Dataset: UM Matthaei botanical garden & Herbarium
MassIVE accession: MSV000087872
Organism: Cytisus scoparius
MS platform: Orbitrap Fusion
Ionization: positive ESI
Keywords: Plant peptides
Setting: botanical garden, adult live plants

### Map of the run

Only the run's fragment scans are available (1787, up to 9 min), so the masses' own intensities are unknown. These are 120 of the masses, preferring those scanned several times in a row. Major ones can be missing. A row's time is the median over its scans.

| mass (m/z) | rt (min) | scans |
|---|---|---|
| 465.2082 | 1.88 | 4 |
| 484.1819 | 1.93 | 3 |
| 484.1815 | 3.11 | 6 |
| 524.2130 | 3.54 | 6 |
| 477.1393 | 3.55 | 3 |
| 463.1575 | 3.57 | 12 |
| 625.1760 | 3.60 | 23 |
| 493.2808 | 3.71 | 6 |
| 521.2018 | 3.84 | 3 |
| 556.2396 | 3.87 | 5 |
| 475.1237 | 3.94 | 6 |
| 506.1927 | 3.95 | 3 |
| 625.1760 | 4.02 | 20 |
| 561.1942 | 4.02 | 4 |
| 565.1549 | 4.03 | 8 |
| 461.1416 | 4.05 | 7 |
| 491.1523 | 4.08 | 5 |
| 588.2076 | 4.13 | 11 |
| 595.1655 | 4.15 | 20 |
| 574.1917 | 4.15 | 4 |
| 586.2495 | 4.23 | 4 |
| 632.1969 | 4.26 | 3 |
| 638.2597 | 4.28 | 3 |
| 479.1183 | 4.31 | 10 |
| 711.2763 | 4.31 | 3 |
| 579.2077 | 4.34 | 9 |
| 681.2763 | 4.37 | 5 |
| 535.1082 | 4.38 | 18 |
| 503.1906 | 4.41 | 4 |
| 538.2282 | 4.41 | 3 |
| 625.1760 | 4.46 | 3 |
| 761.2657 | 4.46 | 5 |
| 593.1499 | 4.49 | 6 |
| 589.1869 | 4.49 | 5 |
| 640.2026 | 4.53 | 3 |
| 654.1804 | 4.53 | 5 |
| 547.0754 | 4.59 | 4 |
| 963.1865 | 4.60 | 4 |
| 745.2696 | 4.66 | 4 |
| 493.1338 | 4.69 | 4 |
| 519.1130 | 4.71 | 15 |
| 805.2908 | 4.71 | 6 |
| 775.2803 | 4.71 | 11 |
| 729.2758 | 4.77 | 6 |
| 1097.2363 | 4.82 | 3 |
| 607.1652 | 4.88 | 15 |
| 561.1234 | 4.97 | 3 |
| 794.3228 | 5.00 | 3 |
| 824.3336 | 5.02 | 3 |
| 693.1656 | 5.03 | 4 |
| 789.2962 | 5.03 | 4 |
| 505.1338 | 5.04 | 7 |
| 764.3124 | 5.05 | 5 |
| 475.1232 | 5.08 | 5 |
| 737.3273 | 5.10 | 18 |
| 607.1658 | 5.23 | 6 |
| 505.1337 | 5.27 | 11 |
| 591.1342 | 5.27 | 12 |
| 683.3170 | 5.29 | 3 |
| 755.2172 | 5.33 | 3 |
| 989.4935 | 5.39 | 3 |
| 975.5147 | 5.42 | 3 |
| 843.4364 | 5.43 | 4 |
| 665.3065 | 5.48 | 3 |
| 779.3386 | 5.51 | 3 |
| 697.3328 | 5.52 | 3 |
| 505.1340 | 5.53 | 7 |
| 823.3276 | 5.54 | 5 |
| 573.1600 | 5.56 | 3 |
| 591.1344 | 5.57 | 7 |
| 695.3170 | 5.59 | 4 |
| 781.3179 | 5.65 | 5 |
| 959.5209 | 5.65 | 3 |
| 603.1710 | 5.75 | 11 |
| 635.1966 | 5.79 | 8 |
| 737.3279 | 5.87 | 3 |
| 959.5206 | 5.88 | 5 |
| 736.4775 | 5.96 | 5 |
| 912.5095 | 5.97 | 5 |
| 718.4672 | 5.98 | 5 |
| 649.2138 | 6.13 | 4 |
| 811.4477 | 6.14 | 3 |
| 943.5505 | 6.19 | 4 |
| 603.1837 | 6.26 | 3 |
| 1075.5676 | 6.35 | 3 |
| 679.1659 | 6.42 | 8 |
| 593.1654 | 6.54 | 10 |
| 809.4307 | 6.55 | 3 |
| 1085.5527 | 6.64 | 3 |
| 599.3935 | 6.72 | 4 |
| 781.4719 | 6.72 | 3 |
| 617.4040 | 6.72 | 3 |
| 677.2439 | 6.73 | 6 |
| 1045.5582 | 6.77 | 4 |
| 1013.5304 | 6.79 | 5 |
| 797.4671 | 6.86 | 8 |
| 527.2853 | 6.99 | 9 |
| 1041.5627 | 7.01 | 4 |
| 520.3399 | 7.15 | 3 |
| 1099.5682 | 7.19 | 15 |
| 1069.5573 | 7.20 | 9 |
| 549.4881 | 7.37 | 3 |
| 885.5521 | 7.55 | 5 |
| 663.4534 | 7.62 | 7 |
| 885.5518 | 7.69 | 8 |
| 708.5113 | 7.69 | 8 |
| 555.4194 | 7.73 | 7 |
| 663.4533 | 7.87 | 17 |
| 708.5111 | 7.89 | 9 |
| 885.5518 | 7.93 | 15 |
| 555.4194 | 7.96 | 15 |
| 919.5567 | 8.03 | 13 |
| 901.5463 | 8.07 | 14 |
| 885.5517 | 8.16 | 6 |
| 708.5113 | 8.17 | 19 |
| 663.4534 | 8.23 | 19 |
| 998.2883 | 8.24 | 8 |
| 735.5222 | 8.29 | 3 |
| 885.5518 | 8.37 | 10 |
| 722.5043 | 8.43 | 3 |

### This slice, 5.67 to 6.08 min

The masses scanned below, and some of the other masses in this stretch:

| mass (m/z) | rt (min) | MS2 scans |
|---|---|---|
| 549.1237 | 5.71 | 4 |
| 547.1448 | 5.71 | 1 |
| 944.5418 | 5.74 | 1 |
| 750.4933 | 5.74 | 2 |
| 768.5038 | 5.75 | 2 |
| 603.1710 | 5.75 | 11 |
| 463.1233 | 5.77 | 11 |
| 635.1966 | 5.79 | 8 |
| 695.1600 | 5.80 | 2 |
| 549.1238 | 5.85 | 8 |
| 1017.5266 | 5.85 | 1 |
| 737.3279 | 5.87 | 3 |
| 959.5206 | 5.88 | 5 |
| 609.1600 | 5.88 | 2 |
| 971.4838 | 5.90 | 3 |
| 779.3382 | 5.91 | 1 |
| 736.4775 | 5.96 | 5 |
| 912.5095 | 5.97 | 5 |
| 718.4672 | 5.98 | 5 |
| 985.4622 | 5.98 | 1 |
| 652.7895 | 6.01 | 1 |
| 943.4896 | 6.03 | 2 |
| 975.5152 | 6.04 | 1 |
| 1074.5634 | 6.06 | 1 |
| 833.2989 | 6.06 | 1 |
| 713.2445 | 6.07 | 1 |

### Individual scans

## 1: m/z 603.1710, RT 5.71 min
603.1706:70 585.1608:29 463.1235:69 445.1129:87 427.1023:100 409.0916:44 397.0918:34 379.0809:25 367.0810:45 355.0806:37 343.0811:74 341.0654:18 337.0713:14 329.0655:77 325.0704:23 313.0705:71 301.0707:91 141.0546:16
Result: C29H31O14+; most likely C29H30O14 as [M+H]+. No structure assigned. Likely class: Flavonoids.
Annotated peaks:
- 141.0546: C7H9O3+
- 301.0707: C16H13O6+
- 313.0705: C17H13O6+
- 325.0704: C18H13O6+
- 329.0655: C17H13O7+
- 337.0713: C19H13O6+
- 341.0654: C18H13O7+
- 343.0811: C18H15O7+
- 355.0806: C19H15O7+
- 367.0810: C20H15O7+
- 379.0809: C21H15O7+
- 397.0918: C21H17O8+
- 409.0916: C22H17O8+
- 427.1023: C22H19O9+
- 445.1129: C22H21O10+
- 463.1235: C22H23O11+
- 585.1608: C29H29O13+ (H2O lost)
- 603.1706: precursor

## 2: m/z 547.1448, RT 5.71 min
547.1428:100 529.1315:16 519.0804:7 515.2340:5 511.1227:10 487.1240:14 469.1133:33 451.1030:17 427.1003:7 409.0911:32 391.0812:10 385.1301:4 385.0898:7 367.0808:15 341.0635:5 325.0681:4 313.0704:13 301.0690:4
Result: C26H27O13+; most likely C26H26O13 as [M+H]+. No structure assigned.
Annotated peaks:
- 313.0704: C17H13O6+
- 367.0808: C20H15O7+
- 409.0911: C22H17O8+
- 427.1003: C22H19O9+
- 451.1030: C24H19O9+
- 469.1133: C24H21O10+ (C2H6O3 lost)
- 487.1240: C24H23O11+ (C2H4O2 lost)
- 511.1227: C26H23O11+ (2 H2O lost)
- 529.1315: C26H25O12+ (H2O lost)
- 547.1428: precursor

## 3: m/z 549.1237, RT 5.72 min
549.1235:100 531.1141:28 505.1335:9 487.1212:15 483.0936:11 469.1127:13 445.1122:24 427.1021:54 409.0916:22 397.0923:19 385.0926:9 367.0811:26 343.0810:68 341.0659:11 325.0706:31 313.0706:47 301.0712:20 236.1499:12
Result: C25H25O14+; most likely C25H24O14 as [M+H]+. No structure assigned. Likely class: Flavonoids.
Annotated peaks:
- 301.0712: C16H13O6+
- 313.0706: C17H13O6+
- 325.0706: C18H13O6+
- 341.0659: C18H13O7+
- 343.0810: C18H15O7+
- 367.0811: C20H15O7+
- 385.0926: C20H17O8+
- 397.0923: C21H17O8+
- 409.0916: C22H17O8+
- 427.1021: C22H19O9+
- 445.1122: C22H21O10+
- 469.1127: C24H21O10+ (CH4O4 lost)
- 483.0936: C24H19O11+
- 487.1212: C24H23O11+ (CH2O3 lost)
- 505.1335: C24H25O12+ (CO2 lost)
- 531.1141: C25H23O13+ (H2O lost)
- 549.1235: precursor

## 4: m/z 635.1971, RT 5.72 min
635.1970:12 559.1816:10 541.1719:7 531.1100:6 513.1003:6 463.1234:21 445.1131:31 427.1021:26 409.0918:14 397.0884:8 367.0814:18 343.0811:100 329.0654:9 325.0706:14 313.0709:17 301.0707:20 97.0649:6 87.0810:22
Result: C30H35O15+; most likely C30H34O15 as [M+H]+. No structure assigned. Likely class: Flavonoids.
Annotated peaks:
- 87.0810: C5H11O+
- 97.0649: C6H9O+
- 301.0707: C16H13O6+
- 313.0709: C17H13O6+
- 325.0706: C18H13O6+
- 329.0654: C17H13O7+
- 343.0811: C18H15O7+
- 367.0814: C20H15O7+
- 409.0918: C22H17O8+
- 427.1021: C22H19O9+
- 445.1131: C22H21O10+
- 463.1234: C22H23O11+
- 541.1719: C28H29O11+ (C2H6O4 lost)
- 559.1816: C28H31O12+ (C2H4O3 lost)
- 635.1970: precursor

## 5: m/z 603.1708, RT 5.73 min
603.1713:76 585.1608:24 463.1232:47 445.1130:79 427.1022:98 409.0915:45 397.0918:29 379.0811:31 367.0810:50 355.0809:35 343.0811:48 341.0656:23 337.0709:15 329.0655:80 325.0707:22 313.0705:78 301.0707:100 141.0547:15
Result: C29H31O14+; most likely C29H30O14 as [M+H]+. No structure assigned. Likely class: Flavonoids.
Annotated peaks:
- 141.0547: C7H9O3+
- 301.0707: C16H13O6+
- 313.0705: C17H13O6+
- 325.0707: C18H13O6+
- 329.0655: C17H13O7+
- 337.0709: C19H13O6+
- 341.0656: C18H13O7+
- 343.0811: C18H15O7+
- 355.0809: C19H15O7+
- 367.0810: C20H15O7+
- 379.0811: C21H15O7+
- 397.0918: C21H17O8+
- 409.0915: C22H17O8+
- 427.1022: C22H19O9+
- 445.1130: C22H21O10+
- 463.1232: C22H23O11+
- 585.1608: C29H29O13+ (H2O lost)
- 603.1713: precursor

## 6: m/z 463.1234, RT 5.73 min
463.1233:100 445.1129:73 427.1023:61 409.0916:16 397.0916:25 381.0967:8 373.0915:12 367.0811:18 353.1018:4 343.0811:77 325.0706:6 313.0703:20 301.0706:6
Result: Ion formula C22H23O11+; adduct and structure open. Likely class: Flavonoids.
Annotated peaks:
- 301.0706: C16H13O6+
- 313.0703: C17H13O6+
- 325.0706: C18H13O6+
- 343.0811: C18H15O7+
- 353.1018: C20H17O6+
- 367.0811: C20H15O7+
- 373.0915: C19H17O8+ (C3H6O3 lost)
- 381.0967: C21H17O7+
- 397.0916: C21H17O8+
- 409.0916: C22H17O8+ (3 H2O lost)
- 427.1023: C22H19O9+ (2 H2O lost)
- 445.1129: C22H21O10+ (H2O lost)
- 463.1233: precursor

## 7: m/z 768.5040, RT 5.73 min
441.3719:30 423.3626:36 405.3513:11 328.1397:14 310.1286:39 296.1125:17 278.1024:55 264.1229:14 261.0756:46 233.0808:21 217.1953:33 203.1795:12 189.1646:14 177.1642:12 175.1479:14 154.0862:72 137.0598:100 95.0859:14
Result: Low-mass fragments fit 154.0862 C8H12NO2+, 95.0859 C7H11+.

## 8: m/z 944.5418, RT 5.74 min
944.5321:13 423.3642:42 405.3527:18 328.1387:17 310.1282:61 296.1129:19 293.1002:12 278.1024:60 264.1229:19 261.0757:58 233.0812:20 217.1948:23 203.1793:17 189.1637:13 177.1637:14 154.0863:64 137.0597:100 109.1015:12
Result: Low-mass fragments fit 154.0863 C8H12NO2+, 109.1015 C8H13+.

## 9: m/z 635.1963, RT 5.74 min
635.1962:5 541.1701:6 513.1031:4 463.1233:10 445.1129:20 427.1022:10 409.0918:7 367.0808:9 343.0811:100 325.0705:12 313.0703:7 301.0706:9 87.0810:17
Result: C30H35O15+; most likely C30H34O15 as [M+H]+. No structure assigned. Likely class: Flavonoids.
Annotated peaks:
- 87.0810: C5H11O+
- 301.0706: C16H13O6+
- 313.0703: C17H13O6+
- 325.0705: C18H13O6+
- 343.0811: C18H15O7+
- 367.0808: C20H15O7+
- 409.0918: C22H17O8+
- 427.1022: C22H19O9+
- 445.1129: C22H21O10+
- 463.1233: C22H23O11+
- 541.1701: C28H29O11+ (C2H6O4 lost)
- 635.1962: precursor

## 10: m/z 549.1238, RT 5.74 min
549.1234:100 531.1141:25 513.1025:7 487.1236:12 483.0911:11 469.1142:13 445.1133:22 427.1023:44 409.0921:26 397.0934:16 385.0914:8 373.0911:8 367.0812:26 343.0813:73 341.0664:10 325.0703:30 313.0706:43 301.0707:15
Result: C25H25O14+; most likely C25H24O14 as [M+H]+. No structure assigned. Likely class: Flavonoids.
Annotated peaks:
- 301.0707: C16H13O6+
- 313.0706: C17H13O6+
- 325.0703: C18H13O6+
- 341.0664: C18H13O7+
- 343.0813: C18H15O7+
- 367.0812: C20H15O7+
- 373.0911: C19H17O8+
- 385.0914: C20H17O8+
- 397.0934: C21H17O8+
- 409.0921: C22H17O8+
- 427.1023: C22H19O9+
- 445.1133: C22H21O10+
- 469.1142: C24H21O10+ (CH4O4 lost)
- 483.0911: C24H19O11+
- 487.1236: C24H23O11+ (CH2O3 lost)
- 513.1025: C25H21O12+ (2 H2O lost)
- 531.1141: C25H23O13+ (H2O lost)
- 549.1234: precursor

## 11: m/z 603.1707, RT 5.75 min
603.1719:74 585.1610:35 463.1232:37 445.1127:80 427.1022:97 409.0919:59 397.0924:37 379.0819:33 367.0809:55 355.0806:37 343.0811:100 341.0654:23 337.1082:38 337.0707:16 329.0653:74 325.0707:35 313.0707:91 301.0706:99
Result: C29H31O14+; most likely C29H30O14 as [M+H]+. No structure assigned. Likely class: Flavonoids.
Annotated peaks:
- 301.0706: C16H13O6+
- 313.0707: C17H13O6+
- 325.0707: C18H13O6+
- 329.0653: C17H13O7+
- 337.0707: C19H13O6+
- 337.1082: C20H17O5+
- 341.0654: C18H13O7+
- 343.0811: C18H15O7+
- 355.0806: C19H15O7+
- 367.0809: C20H15O7+
- 379.0819: C21H15O7+
- 397.0924: C21H17O8+
- 409.0919: C22H17O8+
- 427.1022: C22H19O9+
- 445.1127: C22H21O10+
- 463.1232: C22H23O11+
- 585.1610: C29H29O13+ (H2O lost)
- 603.1719: precursor

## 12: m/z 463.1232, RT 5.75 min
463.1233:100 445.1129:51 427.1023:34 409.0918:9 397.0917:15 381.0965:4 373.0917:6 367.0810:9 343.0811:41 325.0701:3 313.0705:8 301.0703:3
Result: Ion formula C22H23O11+; adduct and structure open.
Annotated peaks:
- 301.0703: C16H13O6+
- 313.0705: C17H13O6+
- 325.0701: C18H13O6+
- 343.0811: C18H15O7+
- 367.0810: C20H15O7+
- 373.0917: C19H17O8+ (C3H6O3 lost)
- 381.0965: C21H17O7+
- 397.0917: C21H17O8+
- 409.0918: C22H17O8+ (3 H2O lost)
- 427.1023: C22H19O9+ (2 H2O lost)
- 445.1129: C22H21O10+ (H2O lost)
- 463.1233: precursor

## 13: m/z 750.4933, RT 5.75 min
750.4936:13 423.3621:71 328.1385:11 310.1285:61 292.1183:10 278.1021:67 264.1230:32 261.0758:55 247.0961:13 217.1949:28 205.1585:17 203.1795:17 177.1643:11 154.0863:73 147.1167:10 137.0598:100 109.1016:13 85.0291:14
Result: Best ion formula, uncertain: C45H68NO8+.
Annotated peaks:
- 85.0291: C4H5O2+
- 109.1016: C8H13+
- 137.0598: C8H9O2+
- 147.1167: C11H15+
- 154.0863: C8H12NO2+
- 177.1643: C13H21+
- 203.1795: C15H23+
- 205.1585: C14H21O+
- 217.1949: C16H25+
- 247.0961: C14H15O4+
- 261.0758: C14H13O5+
- 264.1230: C14H18NO4+
- 278.1021: C14H16NO5+
- 292.1183: C15H18NO5+
- 310.1285: C15H20NO6+
- 328.1385: C15H22NO7+
- 423.3621: C30H47O+
- 750.4936: precursor

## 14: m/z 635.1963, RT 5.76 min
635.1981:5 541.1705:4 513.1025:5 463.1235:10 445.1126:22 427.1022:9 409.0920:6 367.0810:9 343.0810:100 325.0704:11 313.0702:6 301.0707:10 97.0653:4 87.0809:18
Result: C30H35O15+; most likely C30H34O15 as [M+H]+. No structure assigned.
Annotated peaks:
- 87.0809: C5H11O+
- 97.0653: C6H9O+
- 301.0707: C16H13O6+
- 313.0702: C17H13O6+
- 325.0704: C18H13O6+
- 343.0810: C18H15O7+
- 367.0810: C20H15O7+
- 409.0920: C22H17O8+
- 427.1022: C22H19O9+
- 445.1126: C22H21O10+
- 463.1235: C22H23O11+
- 541.1705: C28H29O11+ (C2H6O4 lost)
- 635.1981: precursor

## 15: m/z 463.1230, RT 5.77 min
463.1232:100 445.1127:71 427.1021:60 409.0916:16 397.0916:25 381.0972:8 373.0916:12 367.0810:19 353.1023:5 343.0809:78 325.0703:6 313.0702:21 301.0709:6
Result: Ion formula C22H23O11+; adduct and structure open. Likely class: Flavonoids.
Annotated peaks:
- 301.0709: C16H13O6+
- 313.0702: C17H13O6+
- 325.0703: C18H13O6+
- 343.0809: C18H15O7+
- 353.1023: C20H17O6+
- 367.0810: C20H15O7+
- 373.0916: C19H17O8+ (C3H6O3 lost)
- 381.0972: C21H17O7+
- 397.0916: C21H17O8+
- 409.0916: C22H17O8+ (3 H2O lost)
- 427.1021: C22H19O9+ (2 H2O lost)
- 445.1127: C22H21O10+ (H2O lost)
- 463.1232: precursor

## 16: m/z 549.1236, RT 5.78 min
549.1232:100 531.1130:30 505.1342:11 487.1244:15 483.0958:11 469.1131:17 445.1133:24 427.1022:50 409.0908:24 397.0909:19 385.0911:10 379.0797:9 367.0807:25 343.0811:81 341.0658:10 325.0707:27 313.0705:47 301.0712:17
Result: C25H25O14+; most likely C25H24O14 as [M+H]+. No structure assigned.
Annotated peaks:
- 301.0712: C16H13O6+
- 313.0705: C17H13O6+
- 325.0707: C18H13O6+
- 341.0658: C18H13O7+
- 343.0811: C18H15O7+
- 367.0807: C20H15O7+
- 379.0797: C21H15O7+
- 385.0911: C20H17O8+
- 397.0909: C21H17O8+
- 409.0908: C22H17O8+
- 427.1022: C22H19O9+
- 445.1133: C22H21O10+
- 469.1131: C24H21O10+ (CH4O4 lost)
- 487.1244: C24H23O11+ (CH2O3 lost)
- 505.1342: C24H25O12+ (CO2 lost)
- 531.1130: C25H23O13+ (H2O lost)
- 549.1232: precursor

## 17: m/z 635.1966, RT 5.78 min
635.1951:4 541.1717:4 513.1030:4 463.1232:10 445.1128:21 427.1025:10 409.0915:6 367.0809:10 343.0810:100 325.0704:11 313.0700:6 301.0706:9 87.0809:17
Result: C30H35O15+; most likely C30H34O15 as [M+H]+. No structure assigned. Likely class: Flavonoids.
Annotated peaks:
- 87.0809: C5H11O+
- 301.0706: C16H13O6+
- 313.0700: C17H13O6+
- 325.0704: C18H13O6+
- 343.0810: C18H15O7+
- 367.0809: C20H15O7+
- 409.0915: C22H17O8+
- 427.1025: C22H19O9+
- 445.1128: C22H21O10+
- 463.1232: C22H23O11+
- 541.1717: C28H29O11+ (C2H6O4 lost)
- 635.1951: precursor

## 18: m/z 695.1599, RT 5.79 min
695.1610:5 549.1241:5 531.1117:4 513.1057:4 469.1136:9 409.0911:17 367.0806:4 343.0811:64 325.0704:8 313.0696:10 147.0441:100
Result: C34H31O16+; most likely C34H30O16 as [M+H]+. No structure assigned.
Annotated peaks:
- 147.0441: C9H7O2+
- 313.0696: C17H13O6+
- 325.0704: C18H13O6+
- 343.0811: C18H15O7+
- 367.0806: C20H15O7+
- 409.0911: C22H17O8+
- 469.1136: C24H21O10+
- 531.1117: C25H23O13+
- 549.1241: C25H25O14+
- 695.1610: precursor

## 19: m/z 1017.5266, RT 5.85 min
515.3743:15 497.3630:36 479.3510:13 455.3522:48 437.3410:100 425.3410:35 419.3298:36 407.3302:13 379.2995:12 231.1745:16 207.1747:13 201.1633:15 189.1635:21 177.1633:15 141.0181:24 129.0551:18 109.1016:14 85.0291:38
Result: Ion formula C50H81O21+; adduct and structure open. Likely class: Prenol lipids.
Annotated peaks:
- 85.0291: C4H5O2+
- 109.1016: C8H13+
- 129.0551: C6H9O3+
- 141.0181: C6H5O4+
- 177.1633: C13H21+
- 189.1635: C14H21+
- 201.1633: C15H21+
- 207.1747: C14H23O+
- 231.1745: C16H23O+
- 379.2995: C27H39O+
- 407.3302: C29H43O+
- 419.3298: C30H43O+
- 425.3410: C29H45O2+
- 437.3410: C30H45O2+
- 455.3522: C30H47O3+
- 479.3510: C32H47O3+
- 497.3630: C32H49O4+
- 515.3743: C32H51O5+

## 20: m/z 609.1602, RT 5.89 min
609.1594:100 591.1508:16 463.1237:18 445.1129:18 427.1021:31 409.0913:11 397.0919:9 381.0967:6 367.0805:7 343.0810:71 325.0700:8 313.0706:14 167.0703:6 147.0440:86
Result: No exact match. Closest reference: Vitexin 2''-O-p-coumarate, O=C(C=Cc1ccc(O)cc1)OC1C(c2c(O)cc(O)c3c(=O)cc(-c4ccc(O)cc4)oc23)OC(CO)C(O)C1O ([M+H]+ 579.1497), shifted by +30.0106 (+CH2O). Ion C31H29O13+, neutral C31H28O13. The formula is firmer than the structure.
Annotated peaks:
- 147.0440: C9H7O2+
- 313.0706: C17H13O6+
- 325.0700: C18H13O6+
- 343.0810: C18H15O7+
- 367.0805: C20H15O7+
- 381.0967: C21H17O7+
- 397.0919: C21H17O8+
- 409.0913: C22H17O8+
- 427.1021: C22H19O9+
- 445.1129: C22H21O10+
- 463.1237: C22H23O11+
- 609.1594: precursor

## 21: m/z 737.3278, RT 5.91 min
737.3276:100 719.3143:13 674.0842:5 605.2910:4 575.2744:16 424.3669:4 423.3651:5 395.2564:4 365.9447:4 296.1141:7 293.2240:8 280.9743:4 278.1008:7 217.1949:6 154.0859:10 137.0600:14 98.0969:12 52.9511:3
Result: Losses from the precursor: C6H10O5 to 575.2744. Low-mass fragments fit 98.0969 C6H12N+.

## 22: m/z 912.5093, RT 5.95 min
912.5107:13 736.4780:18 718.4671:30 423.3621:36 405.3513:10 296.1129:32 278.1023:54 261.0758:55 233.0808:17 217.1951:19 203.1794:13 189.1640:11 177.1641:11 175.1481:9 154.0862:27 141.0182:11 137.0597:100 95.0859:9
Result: Losses from the precursor: C6H8O6 to 736.4780. Low-mass fragments fit 154.0862 C8H12NO2+, 95.0859 C7H11+.

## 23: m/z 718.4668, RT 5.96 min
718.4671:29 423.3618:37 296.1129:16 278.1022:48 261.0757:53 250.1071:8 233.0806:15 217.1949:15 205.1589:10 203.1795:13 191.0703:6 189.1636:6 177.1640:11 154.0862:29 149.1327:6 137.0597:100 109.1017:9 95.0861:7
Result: Low-mass fragments fit 154.0862 C8H12NO2+, 149.1327 C11H17+, 109.1017 C8H13+, 95.0861 C7H11+. Formula candidates: C44H64NO7+, score 0.38; C37H69NO10P+, score 0.24.

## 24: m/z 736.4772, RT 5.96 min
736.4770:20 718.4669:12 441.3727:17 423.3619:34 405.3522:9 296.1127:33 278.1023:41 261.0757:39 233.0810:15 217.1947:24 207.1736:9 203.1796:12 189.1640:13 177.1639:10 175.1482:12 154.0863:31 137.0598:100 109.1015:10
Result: Best ion formula, uncertain: C44H66NO8+.
Annotated peaks:
- 109.1015: C8H13+
- 137.0598: C8H9O2+
- 154.0863: C8H12NO2+
- 175.1482: C13H19+
- 177.1639: C13H21+
- 189.1640: C14H21+
- 203.1796: C15H23+
- 207.1736: C14H23O+
- 217.1947: C16H25+
- 233.0810: C13H13O4+
- 261.0757: C14H13O5+
- 278.1023: C14H16NO5+
- 296.1127: C14H18NO6+
- 405.3522: C30H45+
- 423.3619: C30H47O+
- 441.3727: C30H49O2+
- 718.4669: C44H64NO7+ (H2O lost)
- 736.4770: precursor

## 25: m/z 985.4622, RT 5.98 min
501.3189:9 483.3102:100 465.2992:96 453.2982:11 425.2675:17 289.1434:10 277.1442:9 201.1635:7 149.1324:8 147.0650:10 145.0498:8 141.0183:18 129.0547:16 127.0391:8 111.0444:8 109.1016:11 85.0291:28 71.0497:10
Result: C48H73O21+; most likely C48H72O21 as [M+H]+. No structure assigned. Likely class: Prenol lipids.
Annotated peaks:
- 71.0497: C4H7O+
- 85.0291: C4H5O2+
- 109.1016: C8H13+
- 111.0444: C6H7O2+
- 127.0391: C6H7O3+
- 129.0547: C6H9O3+
- 141.0183: C6H5O4+
- 145.0498: C6H9O4+
- 147.0650: C6H11O4+
- 149.1324: C11H17+
- 201.1635: C15H21+
- 277.1442: C16H21O4+
- 289.1434: C17H21O4+
- 425.2675: C27H37O4+
- 453.2982: C29H41O4+
- 465.2992: C30H41O4+
- 483.3102: C30H43O5+
- 501.3189: C30H45O6+

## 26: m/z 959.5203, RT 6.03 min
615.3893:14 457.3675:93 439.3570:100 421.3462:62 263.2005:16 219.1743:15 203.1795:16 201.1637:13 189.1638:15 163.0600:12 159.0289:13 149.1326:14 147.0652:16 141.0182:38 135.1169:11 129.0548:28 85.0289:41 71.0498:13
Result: C48H79O19+; most likely C48H78O19 as [M+H]+. No structure assigned.
Annotated peaks:
- 71.0498: C4H7O+
- 85.0289: C4H5O2+
- 129.0548: C6H9O3+
- 135.1169: C10H15+
- 141.0182: C6H5O4+
- 147.0652: C6H11O4+
- 149.1326: C11H17+
- 159.0289: C6H7O5+
- 163.0600: C6H11O5+
- 189.1638: C14H21+
- 201.1637: C15H21+
- 203.1795: C15H23+
- 219.1743: C15H23O+
- 263.2005: C17H27O2+
- 421.3462: C30H45O+
- 439.3570: C30H47O2+
- 457.3675: C30H49O3+
- 615.3893: C36H55O8+
Structure candidates for C48H78O19 [M+H]+, most likely first:
- CC1OC(OC2C(OC3C(OC4CCC5(C)C(CCC6(C)C5CC=C5C7CC(C)(CO)CC(O)C7(C)CCC56C)C4(C)CO)OC(C(=O)O)C(O)C3O)OC(CO)C(O)C2O)C(O)C(O)C1O: 20%
- soyasaponin A3, CC1OC(OC2C(OC3C(OC4CCC5(C)C(CCC6(C)C5CC=C5C7CC(C)(C)C(O)C(O)C7(C)CCC56C)C4(C)CO)OC(C(=O)O)C(O)C3O)OC(CO)C(O)C2O)C(O)C(O)C1O: 10%
- something else: 70%

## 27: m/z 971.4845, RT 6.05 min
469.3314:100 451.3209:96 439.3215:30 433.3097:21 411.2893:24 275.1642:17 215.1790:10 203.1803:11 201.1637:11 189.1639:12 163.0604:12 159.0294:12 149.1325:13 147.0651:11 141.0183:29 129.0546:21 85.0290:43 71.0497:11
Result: Tentatively CC1OC(OC2C(OC3C(OC4CCC5(C)C(CCC6(C)C5CC=C5C7CC(C)(C(=O)O)CC(=O)C7(C)CCC56C)C4(C)CO)OC(C(=O)O)C(O)C3O)OC(CO)C(O)C2O)C(O)C(O)C1O or a related isomer (C48H74O20, [M+H]+).
Annotated peaks:
- 71.0497: C4H7O+
- 85.0290: C4H5O2+
- 129.0546: C6H9O3+
- 141.0183: C6H5O4+
- 147.0651: C6H11O4+
- 149.1325: C11H17+
- 159.0294: C6H7O5+
- 163.0604: C6H11O5+
- 189.1639: C14H21+
- 201.1637: C15H21+
- 203.1803: C15H23+
- 215.1790: C16H23+
- 275.1642: C17H23O3+
- 411.2893: C27H39O3+
- 433.3097: C30H41O2+
- 439.3215: C29H43O3+
- 451.3209: C30H43O3+
- 469.3314: C30H45O4+

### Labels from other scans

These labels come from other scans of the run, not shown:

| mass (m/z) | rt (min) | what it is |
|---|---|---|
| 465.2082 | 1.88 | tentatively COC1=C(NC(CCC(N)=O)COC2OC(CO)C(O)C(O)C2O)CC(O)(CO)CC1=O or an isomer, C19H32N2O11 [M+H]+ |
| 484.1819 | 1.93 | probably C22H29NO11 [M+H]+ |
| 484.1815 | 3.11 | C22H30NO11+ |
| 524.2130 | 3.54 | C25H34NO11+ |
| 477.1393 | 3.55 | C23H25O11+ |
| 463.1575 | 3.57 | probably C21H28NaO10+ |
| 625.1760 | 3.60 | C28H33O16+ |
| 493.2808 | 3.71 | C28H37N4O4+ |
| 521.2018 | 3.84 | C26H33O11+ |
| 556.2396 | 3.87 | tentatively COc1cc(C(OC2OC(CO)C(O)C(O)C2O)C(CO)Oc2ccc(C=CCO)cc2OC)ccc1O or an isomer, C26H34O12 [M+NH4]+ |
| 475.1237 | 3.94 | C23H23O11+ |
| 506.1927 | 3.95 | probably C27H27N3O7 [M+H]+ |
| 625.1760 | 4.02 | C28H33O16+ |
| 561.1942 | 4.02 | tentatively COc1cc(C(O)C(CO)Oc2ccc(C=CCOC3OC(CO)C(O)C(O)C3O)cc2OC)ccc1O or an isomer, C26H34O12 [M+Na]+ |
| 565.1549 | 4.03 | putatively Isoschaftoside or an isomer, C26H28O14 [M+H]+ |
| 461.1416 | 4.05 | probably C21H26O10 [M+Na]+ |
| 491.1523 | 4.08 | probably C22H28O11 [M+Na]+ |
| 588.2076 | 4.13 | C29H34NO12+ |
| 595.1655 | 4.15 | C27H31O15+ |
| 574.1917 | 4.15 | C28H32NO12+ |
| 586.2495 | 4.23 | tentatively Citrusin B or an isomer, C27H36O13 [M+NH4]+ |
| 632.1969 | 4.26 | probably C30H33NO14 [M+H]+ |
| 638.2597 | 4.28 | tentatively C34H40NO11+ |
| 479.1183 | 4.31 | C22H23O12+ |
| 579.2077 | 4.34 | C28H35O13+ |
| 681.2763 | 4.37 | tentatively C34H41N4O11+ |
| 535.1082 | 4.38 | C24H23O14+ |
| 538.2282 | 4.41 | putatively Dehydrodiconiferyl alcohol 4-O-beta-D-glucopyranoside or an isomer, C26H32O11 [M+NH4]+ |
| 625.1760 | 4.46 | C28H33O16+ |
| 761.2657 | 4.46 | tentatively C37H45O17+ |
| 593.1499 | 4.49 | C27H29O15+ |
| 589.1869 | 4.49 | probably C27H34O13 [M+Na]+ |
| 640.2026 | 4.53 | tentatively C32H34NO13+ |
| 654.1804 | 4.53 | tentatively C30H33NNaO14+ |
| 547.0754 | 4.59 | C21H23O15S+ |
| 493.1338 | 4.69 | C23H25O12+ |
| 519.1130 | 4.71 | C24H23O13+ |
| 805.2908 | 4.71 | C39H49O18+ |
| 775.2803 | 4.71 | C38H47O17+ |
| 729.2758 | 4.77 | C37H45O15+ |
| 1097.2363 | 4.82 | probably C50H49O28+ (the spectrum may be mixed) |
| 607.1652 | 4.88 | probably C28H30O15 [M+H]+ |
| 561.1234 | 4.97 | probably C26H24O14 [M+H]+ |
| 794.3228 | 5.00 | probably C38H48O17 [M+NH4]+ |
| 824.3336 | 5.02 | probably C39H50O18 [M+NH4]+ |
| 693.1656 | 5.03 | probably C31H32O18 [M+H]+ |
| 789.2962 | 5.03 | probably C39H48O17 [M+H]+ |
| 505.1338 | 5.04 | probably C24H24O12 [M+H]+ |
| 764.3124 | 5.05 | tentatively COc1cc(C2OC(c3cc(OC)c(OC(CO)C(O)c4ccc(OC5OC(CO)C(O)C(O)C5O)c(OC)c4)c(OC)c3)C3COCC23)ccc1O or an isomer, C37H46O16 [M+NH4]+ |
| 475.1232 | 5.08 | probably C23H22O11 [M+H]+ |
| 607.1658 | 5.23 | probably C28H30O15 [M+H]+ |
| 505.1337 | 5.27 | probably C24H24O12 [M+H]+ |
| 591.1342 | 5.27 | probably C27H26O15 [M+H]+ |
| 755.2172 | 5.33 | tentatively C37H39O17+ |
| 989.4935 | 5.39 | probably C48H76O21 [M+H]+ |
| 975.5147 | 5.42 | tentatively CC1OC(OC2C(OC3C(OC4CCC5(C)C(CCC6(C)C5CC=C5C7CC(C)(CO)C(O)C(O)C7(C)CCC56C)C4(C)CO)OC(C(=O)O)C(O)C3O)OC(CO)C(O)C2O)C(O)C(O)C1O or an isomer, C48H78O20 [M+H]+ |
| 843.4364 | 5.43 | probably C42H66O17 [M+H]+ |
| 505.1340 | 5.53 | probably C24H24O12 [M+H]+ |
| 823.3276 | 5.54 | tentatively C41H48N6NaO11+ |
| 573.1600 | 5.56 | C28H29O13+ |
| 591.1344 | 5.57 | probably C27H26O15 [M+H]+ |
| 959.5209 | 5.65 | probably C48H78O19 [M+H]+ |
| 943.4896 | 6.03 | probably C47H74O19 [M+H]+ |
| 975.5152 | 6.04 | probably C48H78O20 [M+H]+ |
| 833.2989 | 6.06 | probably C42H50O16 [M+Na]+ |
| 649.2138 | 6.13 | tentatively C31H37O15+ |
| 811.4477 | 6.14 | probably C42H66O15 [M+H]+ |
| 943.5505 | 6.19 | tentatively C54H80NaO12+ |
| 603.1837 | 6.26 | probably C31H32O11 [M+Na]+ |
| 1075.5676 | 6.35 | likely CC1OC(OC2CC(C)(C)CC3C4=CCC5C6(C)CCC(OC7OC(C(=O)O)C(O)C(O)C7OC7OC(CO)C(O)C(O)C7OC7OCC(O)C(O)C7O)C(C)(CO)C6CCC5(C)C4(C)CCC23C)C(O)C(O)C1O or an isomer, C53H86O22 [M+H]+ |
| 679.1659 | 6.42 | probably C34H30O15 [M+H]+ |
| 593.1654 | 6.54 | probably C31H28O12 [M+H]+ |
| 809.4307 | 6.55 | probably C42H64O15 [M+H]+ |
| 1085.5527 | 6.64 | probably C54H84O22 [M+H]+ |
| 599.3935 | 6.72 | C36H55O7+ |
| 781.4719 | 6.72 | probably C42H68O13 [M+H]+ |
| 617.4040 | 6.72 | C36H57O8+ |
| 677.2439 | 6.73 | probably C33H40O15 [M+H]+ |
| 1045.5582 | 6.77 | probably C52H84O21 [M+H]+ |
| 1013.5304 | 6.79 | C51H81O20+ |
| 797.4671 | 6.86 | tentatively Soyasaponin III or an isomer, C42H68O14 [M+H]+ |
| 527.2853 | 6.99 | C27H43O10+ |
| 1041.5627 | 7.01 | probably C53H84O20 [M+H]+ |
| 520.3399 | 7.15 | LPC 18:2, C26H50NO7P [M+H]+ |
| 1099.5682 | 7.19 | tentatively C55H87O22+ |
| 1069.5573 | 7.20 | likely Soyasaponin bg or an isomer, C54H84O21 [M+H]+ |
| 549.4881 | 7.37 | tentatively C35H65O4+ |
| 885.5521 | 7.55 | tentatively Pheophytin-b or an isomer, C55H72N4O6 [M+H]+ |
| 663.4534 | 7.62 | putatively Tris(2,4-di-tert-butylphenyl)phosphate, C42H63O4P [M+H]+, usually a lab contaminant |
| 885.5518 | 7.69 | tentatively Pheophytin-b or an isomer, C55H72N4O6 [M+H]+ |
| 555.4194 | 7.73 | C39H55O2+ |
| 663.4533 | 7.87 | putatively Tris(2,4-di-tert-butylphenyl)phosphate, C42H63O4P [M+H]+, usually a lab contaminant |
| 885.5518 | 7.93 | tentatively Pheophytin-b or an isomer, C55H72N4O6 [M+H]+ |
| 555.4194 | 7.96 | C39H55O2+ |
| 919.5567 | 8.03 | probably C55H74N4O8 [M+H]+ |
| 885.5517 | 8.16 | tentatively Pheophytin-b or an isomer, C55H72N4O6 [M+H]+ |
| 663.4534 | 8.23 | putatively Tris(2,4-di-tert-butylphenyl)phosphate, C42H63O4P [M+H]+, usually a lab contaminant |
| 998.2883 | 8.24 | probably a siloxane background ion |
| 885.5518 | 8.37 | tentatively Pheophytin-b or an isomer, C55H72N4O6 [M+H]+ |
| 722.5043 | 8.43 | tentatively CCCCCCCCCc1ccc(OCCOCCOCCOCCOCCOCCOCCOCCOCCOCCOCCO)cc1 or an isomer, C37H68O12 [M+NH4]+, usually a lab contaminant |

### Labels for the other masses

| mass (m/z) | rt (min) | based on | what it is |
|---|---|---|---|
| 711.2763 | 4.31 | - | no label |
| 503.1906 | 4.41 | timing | probably [M+H-H2O]+ of the molecule that gives 538.2282 (C26H32O11) |
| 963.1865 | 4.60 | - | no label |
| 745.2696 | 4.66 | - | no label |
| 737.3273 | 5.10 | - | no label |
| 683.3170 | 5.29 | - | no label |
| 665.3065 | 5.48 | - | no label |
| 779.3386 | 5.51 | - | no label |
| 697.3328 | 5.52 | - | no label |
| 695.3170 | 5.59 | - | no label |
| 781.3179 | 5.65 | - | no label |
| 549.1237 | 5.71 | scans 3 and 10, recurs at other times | probably C25H24O14 [M+H]+ (perhaps background, or a peak's tail) |
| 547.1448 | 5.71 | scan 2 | probably C26H26O13 [M+H]+ |
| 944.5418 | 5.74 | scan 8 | no label |
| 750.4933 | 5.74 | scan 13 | tentatively C45H68NO8+ |
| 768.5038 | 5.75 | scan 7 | no label |
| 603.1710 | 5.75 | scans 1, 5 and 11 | probably C29H30O14 [M+H]+ |
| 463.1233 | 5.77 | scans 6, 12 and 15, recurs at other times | C22H23O11+ (perhaps background, or a peak's tail) |
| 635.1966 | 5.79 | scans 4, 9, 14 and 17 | probably C30H34O15 [M+H]+ |
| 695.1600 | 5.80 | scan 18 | probably C34H30O16 [M+H]+ |
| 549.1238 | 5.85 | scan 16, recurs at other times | probably C25H24O14 [M+H]+ (perhaps background, or a peak's tail) |
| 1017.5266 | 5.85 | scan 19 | C50H81O21+ |
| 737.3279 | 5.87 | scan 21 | no label |
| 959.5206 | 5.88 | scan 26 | probably C48H78O19 [M+H]+ |
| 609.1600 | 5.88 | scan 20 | probably C31H28O13 [M+H]+ |
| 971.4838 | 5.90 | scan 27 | tentatively CC1OC(OC2C(OC3C(OC4CCC5(C)C(CCC6(C)C5CC=C5C7CC(C)(C(=O)O)CC(=O)C7(C)CCC56C)C4(C)CO)OC(C(=O)O)C(O)C3O)OC(CO)C(O)C2O)C(O)C(O)C1O or an isomer, C48H74O20 [M+H]+ |
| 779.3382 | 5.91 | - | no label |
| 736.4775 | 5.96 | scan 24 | tentatively C44H66NO8+ |
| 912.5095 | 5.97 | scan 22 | no label |
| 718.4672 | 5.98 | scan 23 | no label |
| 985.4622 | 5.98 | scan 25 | probably C48H72O21 [M+H]+ |
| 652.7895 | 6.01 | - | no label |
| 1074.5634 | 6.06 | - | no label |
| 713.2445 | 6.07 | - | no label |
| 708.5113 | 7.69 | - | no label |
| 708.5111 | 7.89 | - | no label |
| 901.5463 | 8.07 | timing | probably [M+H-H2O]+ of the molecule that gives 919.5567 (C55H74N4O8) |
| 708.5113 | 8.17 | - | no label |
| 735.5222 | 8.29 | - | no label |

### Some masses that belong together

- At 4.41 min, 2 masses probably come from one molecule, putatively Dehydrodiconiferyl alcohol 4-O-beta-D-glucopyranoside or an isomer (C26H32O11): 538.2282 [M+NH4]+ and 503.1906 [M+H-H2O]+.
- At 8.03 min, 2 masses probably come from one molecule, C55H74N4O8: 919.5567 [M+H]+ and 901.5463 [M+H-H2O]+.